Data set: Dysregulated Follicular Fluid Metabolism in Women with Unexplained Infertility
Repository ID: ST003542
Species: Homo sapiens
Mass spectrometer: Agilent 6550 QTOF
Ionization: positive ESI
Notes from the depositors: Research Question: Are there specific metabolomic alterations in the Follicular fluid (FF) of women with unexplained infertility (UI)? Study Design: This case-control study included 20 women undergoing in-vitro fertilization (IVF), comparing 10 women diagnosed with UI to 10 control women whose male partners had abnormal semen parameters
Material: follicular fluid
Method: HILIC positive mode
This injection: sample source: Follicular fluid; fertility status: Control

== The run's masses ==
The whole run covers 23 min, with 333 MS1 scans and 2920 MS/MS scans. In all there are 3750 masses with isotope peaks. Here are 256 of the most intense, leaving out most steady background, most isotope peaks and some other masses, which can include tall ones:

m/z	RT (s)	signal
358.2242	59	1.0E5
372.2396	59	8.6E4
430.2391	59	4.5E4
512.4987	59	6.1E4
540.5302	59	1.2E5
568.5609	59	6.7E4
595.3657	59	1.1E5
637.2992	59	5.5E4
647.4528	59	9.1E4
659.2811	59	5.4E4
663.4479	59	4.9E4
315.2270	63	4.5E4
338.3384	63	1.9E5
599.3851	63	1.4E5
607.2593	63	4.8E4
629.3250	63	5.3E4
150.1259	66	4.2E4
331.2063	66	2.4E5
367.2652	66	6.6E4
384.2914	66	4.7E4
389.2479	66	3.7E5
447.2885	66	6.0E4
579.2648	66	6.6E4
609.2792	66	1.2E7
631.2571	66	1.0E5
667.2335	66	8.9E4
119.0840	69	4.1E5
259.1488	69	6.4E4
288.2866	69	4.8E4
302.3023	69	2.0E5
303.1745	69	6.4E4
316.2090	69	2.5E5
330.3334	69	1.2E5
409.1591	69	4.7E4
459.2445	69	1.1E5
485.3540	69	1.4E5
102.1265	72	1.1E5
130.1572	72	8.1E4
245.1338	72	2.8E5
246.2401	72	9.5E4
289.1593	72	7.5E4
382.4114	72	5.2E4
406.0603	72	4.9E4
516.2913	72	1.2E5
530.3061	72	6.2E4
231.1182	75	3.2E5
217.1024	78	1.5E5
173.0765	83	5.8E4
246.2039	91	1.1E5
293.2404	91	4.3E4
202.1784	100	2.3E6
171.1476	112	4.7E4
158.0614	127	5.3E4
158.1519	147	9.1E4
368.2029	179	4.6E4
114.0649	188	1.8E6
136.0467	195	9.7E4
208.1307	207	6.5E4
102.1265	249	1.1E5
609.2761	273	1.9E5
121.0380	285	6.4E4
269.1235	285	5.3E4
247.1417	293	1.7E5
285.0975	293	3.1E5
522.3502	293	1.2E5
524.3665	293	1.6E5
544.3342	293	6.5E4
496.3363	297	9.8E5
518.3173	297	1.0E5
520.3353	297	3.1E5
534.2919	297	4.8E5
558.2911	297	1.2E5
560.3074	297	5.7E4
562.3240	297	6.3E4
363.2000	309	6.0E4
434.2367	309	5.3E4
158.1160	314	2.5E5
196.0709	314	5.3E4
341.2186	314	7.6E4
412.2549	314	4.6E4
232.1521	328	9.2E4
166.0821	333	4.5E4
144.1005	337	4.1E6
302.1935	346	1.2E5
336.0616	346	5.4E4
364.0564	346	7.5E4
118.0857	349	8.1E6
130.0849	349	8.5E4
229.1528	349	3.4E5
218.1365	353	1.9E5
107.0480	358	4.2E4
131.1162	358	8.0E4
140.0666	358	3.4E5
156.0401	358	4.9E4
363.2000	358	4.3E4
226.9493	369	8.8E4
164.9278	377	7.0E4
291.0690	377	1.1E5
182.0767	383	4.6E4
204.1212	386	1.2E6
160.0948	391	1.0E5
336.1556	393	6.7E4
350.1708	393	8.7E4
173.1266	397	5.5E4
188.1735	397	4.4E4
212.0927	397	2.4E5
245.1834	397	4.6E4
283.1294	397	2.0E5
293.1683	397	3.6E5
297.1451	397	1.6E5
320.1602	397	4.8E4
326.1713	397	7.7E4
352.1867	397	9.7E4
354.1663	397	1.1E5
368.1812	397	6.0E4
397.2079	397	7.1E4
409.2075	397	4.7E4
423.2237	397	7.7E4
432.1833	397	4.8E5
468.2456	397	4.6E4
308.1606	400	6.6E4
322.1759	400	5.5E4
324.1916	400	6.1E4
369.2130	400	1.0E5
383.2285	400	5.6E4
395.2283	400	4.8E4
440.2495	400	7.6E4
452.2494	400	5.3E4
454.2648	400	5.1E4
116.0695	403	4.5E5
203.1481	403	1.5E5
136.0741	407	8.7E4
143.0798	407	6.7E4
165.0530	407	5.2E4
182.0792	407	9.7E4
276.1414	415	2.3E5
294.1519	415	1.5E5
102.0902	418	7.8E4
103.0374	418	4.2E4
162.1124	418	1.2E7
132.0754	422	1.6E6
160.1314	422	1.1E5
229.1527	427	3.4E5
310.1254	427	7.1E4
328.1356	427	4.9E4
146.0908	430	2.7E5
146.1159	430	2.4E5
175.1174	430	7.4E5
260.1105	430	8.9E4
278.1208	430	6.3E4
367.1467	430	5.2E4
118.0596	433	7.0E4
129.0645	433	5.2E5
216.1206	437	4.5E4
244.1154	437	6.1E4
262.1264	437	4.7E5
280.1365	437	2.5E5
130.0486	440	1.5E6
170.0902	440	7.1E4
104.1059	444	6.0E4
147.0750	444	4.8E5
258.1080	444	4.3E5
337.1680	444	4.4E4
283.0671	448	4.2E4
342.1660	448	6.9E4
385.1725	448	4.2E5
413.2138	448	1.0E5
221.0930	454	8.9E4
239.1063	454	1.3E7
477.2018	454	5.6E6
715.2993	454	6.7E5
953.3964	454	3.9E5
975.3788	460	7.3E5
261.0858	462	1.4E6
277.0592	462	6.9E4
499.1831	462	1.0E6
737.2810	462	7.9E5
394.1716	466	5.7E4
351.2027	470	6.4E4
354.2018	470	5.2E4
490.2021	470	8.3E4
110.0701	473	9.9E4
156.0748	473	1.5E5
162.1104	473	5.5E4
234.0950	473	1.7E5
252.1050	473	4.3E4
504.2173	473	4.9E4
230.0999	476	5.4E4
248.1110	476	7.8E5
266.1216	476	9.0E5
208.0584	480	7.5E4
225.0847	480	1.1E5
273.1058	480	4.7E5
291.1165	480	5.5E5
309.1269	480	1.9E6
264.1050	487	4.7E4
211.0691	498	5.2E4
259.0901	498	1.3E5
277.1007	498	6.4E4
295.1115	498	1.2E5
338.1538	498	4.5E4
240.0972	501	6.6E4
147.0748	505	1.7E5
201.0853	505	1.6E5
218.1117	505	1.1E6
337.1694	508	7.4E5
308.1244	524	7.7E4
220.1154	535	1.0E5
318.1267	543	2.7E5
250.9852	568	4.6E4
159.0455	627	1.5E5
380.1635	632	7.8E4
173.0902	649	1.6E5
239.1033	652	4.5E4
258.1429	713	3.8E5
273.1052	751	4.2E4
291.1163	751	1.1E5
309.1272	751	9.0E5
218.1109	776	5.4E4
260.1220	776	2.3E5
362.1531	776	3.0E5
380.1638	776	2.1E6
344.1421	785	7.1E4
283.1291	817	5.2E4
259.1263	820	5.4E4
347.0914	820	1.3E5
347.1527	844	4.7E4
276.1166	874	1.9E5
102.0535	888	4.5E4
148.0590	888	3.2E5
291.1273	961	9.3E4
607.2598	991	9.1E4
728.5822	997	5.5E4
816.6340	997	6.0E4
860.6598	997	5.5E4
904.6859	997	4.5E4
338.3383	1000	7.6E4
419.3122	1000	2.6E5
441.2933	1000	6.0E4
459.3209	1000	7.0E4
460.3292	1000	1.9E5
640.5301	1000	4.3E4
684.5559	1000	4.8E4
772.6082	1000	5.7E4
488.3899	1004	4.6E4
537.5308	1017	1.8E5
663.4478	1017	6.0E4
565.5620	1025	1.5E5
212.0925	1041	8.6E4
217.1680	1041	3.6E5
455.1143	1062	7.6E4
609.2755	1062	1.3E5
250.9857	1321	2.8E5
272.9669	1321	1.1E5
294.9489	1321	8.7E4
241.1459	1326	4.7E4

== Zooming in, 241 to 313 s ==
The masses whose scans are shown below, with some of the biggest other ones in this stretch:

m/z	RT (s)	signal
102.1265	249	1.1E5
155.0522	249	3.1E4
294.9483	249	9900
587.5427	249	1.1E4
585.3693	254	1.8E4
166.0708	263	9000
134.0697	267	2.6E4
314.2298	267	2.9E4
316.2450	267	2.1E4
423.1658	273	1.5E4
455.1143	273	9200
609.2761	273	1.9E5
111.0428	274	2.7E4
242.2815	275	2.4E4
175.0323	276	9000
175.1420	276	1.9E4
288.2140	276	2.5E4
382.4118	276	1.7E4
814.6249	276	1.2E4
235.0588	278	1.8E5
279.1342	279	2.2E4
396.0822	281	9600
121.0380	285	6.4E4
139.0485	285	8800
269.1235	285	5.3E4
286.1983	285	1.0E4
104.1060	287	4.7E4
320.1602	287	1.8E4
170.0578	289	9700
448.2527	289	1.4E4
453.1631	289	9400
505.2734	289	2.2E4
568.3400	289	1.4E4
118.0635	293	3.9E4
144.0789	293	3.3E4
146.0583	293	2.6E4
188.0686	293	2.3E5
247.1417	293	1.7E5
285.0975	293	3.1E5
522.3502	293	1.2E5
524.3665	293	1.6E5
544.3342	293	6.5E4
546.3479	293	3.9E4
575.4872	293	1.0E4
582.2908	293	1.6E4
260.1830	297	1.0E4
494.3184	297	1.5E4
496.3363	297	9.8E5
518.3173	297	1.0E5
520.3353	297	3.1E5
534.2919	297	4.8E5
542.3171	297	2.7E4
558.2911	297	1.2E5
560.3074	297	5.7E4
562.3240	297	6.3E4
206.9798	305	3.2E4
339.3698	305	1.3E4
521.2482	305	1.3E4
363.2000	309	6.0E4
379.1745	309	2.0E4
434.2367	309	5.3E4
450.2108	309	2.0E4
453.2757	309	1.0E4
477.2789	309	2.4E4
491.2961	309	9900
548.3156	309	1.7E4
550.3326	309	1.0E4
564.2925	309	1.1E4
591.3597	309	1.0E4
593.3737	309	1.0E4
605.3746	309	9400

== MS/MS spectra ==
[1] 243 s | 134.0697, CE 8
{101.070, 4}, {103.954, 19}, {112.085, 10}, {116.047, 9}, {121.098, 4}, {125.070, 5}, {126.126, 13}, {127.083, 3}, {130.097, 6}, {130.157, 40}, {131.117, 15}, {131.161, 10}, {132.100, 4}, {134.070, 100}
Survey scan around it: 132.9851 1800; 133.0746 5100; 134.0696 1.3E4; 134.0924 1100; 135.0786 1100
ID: No annotation.

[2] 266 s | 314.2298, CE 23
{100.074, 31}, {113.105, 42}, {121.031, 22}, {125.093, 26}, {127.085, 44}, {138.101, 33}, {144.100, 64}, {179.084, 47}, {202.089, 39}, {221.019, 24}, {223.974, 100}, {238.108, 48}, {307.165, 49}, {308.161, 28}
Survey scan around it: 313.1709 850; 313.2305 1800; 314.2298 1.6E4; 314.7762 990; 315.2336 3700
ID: Low-mass fragments fit 138.101 C7H12N3+, 113.105 C6H13N2+.

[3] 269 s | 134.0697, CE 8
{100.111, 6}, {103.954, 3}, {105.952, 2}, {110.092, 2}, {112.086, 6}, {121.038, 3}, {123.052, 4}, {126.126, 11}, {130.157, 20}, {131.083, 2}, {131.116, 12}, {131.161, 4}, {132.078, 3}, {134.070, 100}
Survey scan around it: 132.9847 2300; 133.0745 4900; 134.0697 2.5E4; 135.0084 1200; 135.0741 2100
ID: Unknown.

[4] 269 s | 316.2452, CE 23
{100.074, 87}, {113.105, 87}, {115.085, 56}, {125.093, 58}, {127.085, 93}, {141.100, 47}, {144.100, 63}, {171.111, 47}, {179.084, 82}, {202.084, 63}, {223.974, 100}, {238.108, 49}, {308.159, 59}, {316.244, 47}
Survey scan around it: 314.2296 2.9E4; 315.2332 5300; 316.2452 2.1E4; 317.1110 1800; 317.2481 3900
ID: Best ion formula, uncertain: C17H34NO4+. This scan alone may not settle the call. Some main peaks are unassigned, so the spectrum may be mixed.

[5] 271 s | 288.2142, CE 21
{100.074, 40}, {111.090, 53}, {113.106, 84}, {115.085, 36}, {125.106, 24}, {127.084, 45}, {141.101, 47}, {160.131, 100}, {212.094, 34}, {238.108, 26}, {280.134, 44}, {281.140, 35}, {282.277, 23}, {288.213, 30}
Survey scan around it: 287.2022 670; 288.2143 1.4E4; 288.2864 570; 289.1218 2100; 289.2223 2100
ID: Best ion formula, uncertain: C15H30NO4+. This scan alone may not settle the call. Some main peaks are unassigned, so the spectrum may be mixed.

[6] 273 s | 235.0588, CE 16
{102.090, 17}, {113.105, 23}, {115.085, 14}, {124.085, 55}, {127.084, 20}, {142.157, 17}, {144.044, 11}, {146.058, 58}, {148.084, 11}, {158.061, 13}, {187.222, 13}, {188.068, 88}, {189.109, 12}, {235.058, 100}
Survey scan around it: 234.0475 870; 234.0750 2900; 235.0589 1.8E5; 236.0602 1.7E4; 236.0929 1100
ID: Low-mass fragments fit 115.085 C5H11N2O+.

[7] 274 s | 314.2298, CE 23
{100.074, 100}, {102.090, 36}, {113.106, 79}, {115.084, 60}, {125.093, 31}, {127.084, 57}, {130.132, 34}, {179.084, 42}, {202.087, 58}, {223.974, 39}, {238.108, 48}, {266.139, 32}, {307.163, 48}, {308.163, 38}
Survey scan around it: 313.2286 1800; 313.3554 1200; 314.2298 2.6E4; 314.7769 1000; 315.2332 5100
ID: Low-mass fragments fit 130.132 C6H16N3+, 113.106 C6H13N2+.

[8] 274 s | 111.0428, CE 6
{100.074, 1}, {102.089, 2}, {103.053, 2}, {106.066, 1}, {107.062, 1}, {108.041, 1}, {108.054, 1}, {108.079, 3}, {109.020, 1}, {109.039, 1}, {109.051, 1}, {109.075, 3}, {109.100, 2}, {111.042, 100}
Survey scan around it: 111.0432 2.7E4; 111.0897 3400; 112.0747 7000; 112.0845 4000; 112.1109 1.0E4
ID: The ion is C6H7O2+. May be an in-source fragment.

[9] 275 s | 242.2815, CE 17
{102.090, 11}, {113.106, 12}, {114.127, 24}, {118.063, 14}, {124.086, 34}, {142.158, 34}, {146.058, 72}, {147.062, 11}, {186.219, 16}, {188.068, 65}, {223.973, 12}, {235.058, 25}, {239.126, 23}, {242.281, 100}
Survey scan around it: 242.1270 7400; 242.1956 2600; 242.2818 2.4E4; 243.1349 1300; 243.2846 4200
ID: Best ion formula, uncertain: C16H36N+. This scan alone may not settle the call. Some main peaks are unassigned, so the spectrum may be mixed.

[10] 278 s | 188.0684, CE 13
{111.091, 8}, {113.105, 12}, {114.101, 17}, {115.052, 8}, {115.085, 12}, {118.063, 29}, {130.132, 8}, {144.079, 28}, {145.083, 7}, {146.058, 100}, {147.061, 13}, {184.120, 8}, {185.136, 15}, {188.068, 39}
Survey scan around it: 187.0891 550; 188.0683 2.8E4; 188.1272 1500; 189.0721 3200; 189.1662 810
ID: Best ion formula, uncertain: C11H10NO2+.
Peak formulas, by exact mass:
m/z 118.063 C8H8N+ loss of C3H2O2
m/z 144.079 C10H10N+ loss of CO2
m/z 146.058 C9H8NO+ loss of C2H2O
m/z 188.068 precursor

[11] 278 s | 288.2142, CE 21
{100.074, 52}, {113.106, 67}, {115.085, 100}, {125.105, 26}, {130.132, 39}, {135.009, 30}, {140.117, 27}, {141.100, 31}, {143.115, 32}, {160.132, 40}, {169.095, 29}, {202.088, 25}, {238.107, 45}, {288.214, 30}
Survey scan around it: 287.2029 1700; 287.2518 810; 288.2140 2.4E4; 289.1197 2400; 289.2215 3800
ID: Best ion formula, uncertain: C15H30NO4+. This scan alone may not settle the call. Some main peaks are unassigned, so the spectrum may be mixed.

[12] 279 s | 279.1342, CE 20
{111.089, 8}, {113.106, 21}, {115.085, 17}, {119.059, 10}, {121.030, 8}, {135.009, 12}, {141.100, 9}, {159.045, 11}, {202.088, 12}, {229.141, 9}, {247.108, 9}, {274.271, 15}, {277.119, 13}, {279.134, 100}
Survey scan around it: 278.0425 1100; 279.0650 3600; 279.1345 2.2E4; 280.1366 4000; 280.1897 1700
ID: Precursor loses CH4O to 247.108. Low-mass fragments fit 119.059 C7H7N2+, 115.085 C5H11N2O+, 113.106 C6H13N2+.

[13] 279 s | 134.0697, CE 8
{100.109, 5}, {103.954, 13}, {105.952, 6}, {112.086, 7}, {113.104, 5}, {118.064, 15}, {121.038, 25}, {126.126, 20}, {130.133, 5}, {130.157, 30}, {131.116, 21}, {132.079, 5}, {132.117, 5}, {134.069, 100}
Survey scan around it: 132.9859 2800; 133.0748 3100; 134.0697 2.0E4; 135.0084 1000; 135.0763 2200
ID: Unassigned.

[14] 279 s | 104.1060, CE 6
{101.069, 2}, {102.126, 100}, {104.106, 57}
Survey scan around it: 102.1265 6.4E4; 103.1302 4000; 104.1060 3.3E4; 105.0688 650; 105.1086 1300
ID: Best ion formula, uncertain: C5H14NO+. May be an in-source fragment. Some main peaks are unassigned, so the spectrum may be mixed.

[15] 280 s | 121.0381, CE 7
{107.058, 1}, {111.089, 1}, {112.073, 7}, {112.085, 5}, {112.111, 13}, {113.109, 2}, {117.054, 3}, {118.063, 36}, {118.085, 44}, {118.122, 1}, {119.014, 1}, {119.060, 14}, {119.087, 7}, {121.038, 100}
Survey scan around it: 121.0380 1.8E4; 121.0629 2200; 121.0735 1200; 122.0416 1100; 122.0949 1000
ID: Not annotated.

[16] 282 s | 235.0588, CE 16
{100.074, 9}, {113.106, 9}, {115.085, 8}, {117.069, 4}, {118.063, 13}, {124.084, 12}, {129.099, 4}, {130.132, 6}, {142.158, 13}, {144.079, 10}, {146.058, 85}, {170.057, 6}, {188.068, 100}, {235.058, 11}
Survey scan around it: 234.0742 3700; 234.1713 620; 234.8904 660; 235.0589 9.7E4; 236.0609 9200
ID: Low-mass fragments fit 115.085 C5H11N2O+.

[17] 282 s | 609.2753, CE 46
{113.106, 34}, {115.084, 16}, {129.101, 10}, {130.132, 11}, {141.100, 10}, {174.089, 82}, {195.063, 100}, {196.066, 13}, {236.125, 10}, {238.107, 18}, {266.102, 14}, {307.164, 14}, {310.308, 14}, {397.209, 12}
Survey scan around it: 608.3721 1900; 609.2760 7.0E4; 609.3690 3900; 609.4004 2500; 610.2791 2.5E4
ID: Likely Reserpine, COC(=O)C1C2CC3c4[nH]c5cc(OC)ccc5c4CCN3CC2CC(OC(=O)c2cc(OC)c(OC)c(OC)c2)C1OC (C33H40N2O9, [M+H]+).
Peak formulas, by exact mass:
m/z 113.106 C6H13N2+
m/z 129.101 C6H13N2O+
m/z 174.089 C11H12NO+
m/z 195.063 C10H11O4+
m/z 236.125 C13H18NO3+
m/z 238.107 C15H14N2O+•
m/z 266.102 C13H16NO5+
m/z 307.164 C16H23N2O4+
m/z 397.209 C23H29N2O4+
Chance of each structure for C33H40N2O9 [M+H]+:
0.73 Reserpine, COC(=O)C1C2CC3c4[nH]c5cc(OC)ccc5c4CCN3CC2CC(OC(=O)c2cc(OC)c(OC)c(OC)c2)C1OC
0.21 Methoserpidine, COC(=O)C1C2CC3c4[nH]c5ccc(OC)cc5c4CCN3CC2CC(OC(=O)c2cc(OC)c(OC)c(OC)c2)C1OC
0.06 other

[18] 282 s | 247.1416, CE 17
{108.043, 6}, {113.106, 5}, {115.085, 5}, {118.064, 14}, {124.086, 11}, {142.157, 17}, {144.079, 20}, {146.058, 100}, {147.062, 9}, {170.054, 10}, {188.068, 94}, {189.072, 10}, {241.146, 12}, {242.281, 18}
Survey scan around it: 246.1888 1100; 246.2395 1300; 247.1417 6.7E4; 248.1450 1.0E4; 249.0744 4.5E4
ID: The ion is C14H19N2O2+. Class: Carboxylic acids and derivatives. This scan alone may not settle the call.
Peak formulas, by exact mass:
m/z 108.043 C6H6NO+ loss of C8H13NO
m/z 113.106 C6H13N2+ loss of C8H6O2
m/z 115.085 C5H11N2O+ loss of C9H8O
m/z 118.064 C8H8N+ loss of C6H11NO2
m/z 144.079 C10H10N+ loss of C4H9NO2
m/z 146.058 C9H8NO+ loss of C5H11NO
m/z 188.068 C11H10NO2+ loss of C3H9N

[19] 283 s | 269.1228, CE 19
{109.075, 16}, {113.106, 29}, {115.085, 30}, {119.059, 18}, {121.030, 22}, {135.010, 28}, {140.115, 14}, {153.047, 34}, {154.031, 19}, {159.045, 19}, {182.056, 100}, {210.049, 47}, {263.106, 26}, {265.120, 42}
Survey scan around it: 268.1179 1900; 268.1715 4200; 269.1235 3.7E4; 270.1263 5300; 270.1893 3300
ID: Best ion formula, uncertain: C14H18N2NaO2+. This ion alone may not settle the call.

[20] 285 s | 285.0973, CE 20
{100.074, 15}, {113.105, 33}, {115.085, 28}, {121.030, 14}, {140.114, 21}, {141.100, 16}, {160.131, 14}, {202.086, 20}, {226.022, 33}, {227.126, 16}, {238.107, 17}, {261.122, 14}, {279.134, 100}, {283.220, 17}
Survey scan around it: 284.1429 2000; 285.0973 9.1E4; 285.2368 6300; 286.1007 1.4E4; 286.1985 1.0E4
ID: Best ion formula, uncertain: C14H18KN2O2+. This ion alone may not settle the call. Some main peaks are unassigned, so the spectrum may be mixed.

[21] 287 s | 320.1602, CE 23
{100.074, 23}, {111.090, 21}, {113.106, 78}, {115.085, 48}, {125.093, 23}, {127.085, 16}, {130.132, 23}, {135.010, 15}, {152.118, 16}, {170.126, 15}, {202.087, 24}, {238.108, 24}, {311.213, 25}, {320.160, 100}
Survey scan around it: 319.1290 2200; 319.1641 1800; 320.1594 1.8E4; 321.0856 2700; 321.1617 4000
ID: Low-mass fragments fit 115.085 C5H11N2O+, 113.106 C6H13N2+, 111.090 C6H11N2+.

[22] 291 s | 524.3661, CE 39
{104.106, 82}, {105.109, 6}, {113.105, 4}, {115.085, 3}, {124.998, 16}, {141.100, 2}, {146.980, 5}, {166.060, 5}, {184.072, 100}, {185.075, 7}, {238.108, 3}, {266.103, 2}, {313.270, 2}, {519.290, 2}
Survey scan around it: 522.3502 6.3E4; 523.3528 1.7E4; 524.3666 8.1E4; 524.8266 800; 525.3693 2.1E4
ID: The ion is C26H55NO7P+. Class: Glycerophospholipids.
Peak formulas, by exact mass:
m/z 104.106 C5H14NO+
m/z 124.998 C2H6O4P+
m/z 184.072 C5H15NO4P+

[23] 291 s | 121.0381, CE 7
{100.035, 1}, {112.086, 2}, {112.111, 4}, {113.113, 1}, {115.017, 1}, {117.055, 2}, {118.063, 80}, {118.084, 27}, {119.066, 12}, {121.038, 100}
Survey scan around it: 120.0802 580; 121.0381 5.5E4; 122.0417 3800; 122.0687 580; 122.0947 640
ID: No confident match or formula.

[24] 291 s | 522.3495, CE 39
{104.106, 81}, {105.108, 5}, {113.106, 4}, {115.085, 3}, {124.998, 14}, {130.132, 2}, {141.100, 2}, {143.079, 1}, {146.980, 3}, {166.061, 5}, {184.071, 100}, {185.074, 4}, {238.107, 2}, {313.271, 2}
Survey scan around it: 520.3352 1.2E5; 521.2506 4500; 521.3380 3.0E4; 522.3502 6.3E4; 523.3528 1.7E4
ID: The ion is C26H53NO7P+. Class: Glycerophospholipids.
Peak formulas, by exact mass:
m/z 104.106 C5H14NO+
m/z 124.998 C2H6O4P+
m/z 166.061 C5H13NO3P+
m/z 184.071 C5H15NO4P+

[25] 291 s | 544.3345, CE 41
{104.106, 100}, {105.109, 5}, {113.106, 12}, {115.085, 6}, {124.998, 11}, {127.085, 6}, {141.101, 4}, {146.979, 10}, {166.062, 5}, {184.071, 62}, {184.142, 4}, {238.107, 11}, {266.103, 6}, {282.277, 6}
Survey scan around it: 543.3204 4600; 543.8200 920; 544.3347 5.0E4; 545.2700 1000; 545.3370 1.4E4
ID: Elutes with scan 24, and the two masses fit one molecule, C26H52NO7P, as [M+H]+ there and [M+Na]+ here. Lipid LPC 18:1 (C26H52NO7P, [M+Na]+); chains and positions are not fixed. This ion alone may not settle the call.
Peak formulas, by exact mass:
m/z 104.106 C5H14NO+
m/z 282.277 C18H36NO+

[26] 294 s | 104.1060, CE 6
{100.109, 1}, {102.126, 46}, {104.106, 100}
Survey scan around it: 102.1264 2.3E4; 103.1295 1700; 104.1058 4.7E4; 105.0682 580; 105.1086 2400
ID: The ion is C5H14NO+. May be an in-source fragment.

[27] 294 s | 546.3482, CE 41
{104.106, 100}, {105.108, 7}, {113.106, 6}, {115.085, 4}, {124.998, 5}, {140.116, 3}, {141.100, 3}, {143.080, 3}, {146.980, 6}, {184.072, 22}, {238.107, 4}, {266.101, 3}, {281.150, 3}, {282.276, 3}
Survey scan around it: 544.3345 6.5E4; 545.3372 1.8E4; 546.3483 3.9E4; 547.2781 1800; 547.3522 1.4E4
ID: Elutes with scan 22, and together they fit one molecule, C26H54NO7P, as [M+H]+ there and [M+Na]+ here. Tentatively the lipid LPC 18:0 or its isomer PC O-18:0 (C26H54NO7P, [M+Na]+).
Peak formulas, by exact mass:
m/z 104.106 C5H14NO+
m/z 146.980 C2H5NaO4P+

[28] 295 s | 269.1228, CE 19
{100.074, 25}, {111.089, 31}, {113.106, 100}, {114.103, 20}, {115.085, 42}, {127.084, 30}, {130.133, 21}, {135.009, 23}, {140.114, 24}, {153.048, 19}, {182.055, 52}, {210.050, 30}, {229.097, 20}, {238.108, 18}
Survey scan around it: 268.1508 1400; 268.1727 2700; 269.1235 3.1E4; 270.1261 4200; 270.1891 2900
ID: Best ion formula, uncertain: C14H18N2NaO2+. This ion alone may not settle the call.
Peak formulas, by exact mass:
m/z 111.089 C4H12N2Na+ loss of C10H6O2
m/z 113.106 C6H13N2+ loss of C8H5NaO2
m/z 115.085 C5H11N2O+ loss of C9H7NaO
m/z 182.055 C10H9NNaO+ loss of C4H9NO
m/z 210.050 C11H9NNaO2+ loss of C3H9N

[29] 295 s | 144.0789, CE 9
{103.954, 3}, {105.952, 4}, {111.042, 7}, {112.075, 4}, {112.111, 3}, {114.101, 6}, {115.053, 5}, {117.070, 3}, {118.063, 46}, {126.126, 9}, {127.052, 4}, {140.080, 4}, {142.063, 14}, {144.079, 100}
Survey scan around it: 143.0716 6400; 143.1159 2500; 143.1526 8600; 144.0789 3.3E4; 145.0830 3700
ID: This mass peaks at the same time as that of scan 10, whose fragments include this mass, so it may be a piece formed before the scan. Without that clue: Best ion formula, uncertain: C10H10N+.
Peak formulas, by exact mass:
m/z 115.053 C9H7+ loss of CH3N
m/z 117.070 C9H9+ loss of HCN
m/z 118.063 C8H8N+ loss of C2H2
m/z 144.079 precursor

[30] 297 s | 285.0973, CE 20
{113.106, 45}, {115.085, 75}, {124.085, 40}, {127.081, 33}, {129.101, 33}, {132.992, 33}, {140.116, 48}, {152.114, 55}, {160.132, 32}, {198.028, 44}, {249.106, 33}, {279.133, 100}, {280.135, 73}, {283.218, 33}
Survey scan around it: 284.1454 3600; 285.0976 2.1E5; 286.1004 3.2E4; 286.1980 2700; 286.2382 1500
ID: Best ion formula, uncertain: C14H18KN2O2+. This ion alone may not settle the call. Some main peaks are unassigned, so the spectrum may be mixed.

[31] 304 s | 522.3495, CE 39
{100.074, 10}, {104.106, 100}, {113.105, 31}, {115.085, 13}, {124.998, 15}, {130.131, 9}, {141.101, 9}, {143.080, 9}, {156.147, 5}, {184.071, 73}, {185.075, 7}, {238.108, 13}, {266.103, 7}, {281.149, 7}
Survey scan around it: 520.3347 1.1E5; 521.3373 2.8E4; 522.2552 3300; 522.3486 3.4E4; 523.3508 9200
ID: This mass peaks at the same time as that of scan 25, and together they fit one molecule, C26H52NO7P, as [M+Na]+ there and [M+H]+ here. The ion is then C26H53NO7P+.
Peak formulas, by exact mass:
m/z 100.074 C5H10NO+
m/z 104.106 C5H14NO+
m/z 124.998 C2H6O4P+
m/z 184.071 C5H15NO4P+
m/z 281.149 C12H26O5P+

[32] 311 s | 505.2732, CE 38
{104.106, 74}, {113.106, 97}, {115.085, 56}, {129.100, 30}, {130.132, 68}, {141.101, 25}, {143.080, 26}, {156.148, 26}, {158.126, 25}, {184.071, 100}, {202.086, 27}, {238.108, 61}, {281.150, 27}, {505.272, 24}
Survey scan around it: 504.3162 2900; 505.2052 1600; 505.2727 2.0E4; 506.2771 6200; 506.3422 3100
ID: Low-mass fragments fit 156.148 C8H18N3+, 143.080 C6H11N2O2+, 130.132 C6H16N3+, 113.106 C6H13N2+, 104.106 C5H14NO+. Commonly read as 104.106 (choline), though other structures fit.

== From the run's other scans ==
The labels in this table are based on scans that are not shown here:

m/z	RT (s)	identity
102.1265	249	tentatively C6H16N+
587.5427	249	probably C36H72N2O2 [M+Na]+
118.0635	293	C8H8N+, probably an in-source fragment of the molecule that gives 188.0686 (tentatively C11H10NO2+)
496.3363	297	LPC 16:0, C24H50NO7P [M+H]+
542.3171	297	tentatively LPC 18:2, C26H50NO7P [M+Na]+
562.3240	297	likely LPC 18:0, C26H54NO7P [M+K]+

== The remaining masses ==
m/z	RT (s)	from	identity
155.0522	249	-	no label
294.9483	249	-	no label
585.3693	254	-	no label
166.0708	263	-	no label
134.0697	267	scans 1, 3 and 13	no label
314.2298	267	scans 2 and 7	no label
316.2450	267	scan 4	tentatively C17H34NO4+ (the spectrum may be mixed)
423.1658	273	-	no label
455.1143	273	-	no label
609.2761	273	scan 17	likely Reserpine, C33H40N2O9 [M+H]+, often an added standard
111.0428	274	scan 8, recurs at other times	probably C6H7O2+ (perhaps background, or a peak's tail)
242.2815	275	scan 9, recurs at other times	tentatively C16H36N+ (the spectrum may be mixed) (perhaps background, or a peak's tail)
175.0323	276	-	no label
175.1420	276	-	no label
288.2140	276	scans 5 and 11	tentatively C15H30NO4+ (the spectrum may be mixed)
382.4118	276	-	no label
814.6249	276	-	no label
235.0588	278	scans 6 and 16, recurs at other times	no label (perhaps background, or a peak's tail)
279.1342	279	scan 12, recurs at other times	no label (perhaps background, or a peak's tail)
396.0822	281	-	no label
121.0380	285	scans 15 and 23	no label
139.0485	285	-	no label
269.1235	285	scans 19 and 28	tentatively C14H18N2NaO2+
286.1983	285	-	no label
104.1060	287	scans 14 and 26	tentatively C5H14NO+ (the spectrum may be mixed)
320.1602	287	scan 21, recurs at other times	no label (perhaps background, or a peak's tail)
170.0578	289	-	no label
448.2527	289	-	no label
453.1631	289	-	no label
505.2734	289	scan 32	no label
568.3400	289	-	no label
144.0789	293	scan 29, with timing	C10H10N+, probably an in-source fragment of the molecule that gives 188.0686 (tentatively C11H10NO2+)
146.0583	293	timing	probably an in-source fragment of the molecule that gives 188.0686 (tentatively C11H10NO2+)
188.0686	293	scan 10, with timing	C11H10NO2+, probably an in-source fragment of the molecule that gives 247.1417 (C14H19N2O2+)
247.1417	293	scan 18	probably C14H19N2O2+
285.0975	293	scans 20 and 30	tentatively C14H18KN2O2+ (the spectrum may be mixed)
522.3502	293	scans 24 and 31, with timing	probably [M+H]+ of the molecule that gives 544.3342 (likely LPC 18:1)
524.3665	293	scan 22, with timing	probably [M+H]+ of the molecule that gives 562.3240 (likely LPC 18:0)
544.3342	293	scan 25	likely LPC 18:1, C26H52NO7P [M+Na]+
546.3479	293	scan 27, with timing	probably [M+Na]+ of the molecule that gives 562.3240 (likely LPC 18:0)
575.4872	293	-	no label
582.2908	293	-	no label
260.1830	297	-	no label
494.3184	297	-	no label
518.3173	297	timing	probably [M+Na]+ of the molecule that gives 496.3363 (LPC 16:0)
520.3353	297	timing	probably [M+H]+ of the molecule that gives 542.3171 (tentatively LPC 18:2)
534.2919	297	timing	probably [M+K]+ of the molecule that gives 496.3363 (LPC 16:0)
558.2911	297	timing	probably [M+K]+ of the molecule that gives 542.3171 (tentatively LPC 18:2)
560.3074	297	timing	probably [M+K]+ of the molecule that gives 544.3342 (likely LPC 18:1)
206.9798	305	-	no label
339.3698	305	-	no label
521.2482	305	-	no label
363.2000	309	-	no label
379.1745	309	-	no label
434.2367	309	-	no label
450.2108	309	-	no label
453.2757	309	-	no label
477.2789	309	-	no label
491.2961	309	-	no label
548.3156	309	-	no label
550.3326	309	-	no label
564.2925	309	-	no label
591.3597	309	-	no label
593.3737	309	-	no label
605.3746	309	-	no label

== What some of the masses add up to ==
- At 293 s, 3 masses probably come from one molecule, likely LPC 18:1 (C26H52NO7P): 544.3342 [M+Na]+, 522.3502 [M+H]+ and 560.3074 [M+K]+.
- At 297 s, 3 masses probably come from one molecule, LPC 16:0 (C24H50NO7P): 496.3363 [M+H]+, 518.3173 [M+Na]+ and 534.2919 [M+K]+.
- At 297 s, 3 masses probably come from one molecule, likely LPC 18:0 (C26H54NO7P): 562.3240 [M+K]+, 524.3665 [M+H]+ and 546.3479 [M+Na]+.
- At 297 s, 3 masses probably come from one molecule, tentatively LPC 18:2 (C26H50NO7P): 542.3171 [M+Na]+, 520.3353 [M+H]+ and 558.2911 [M+K]+.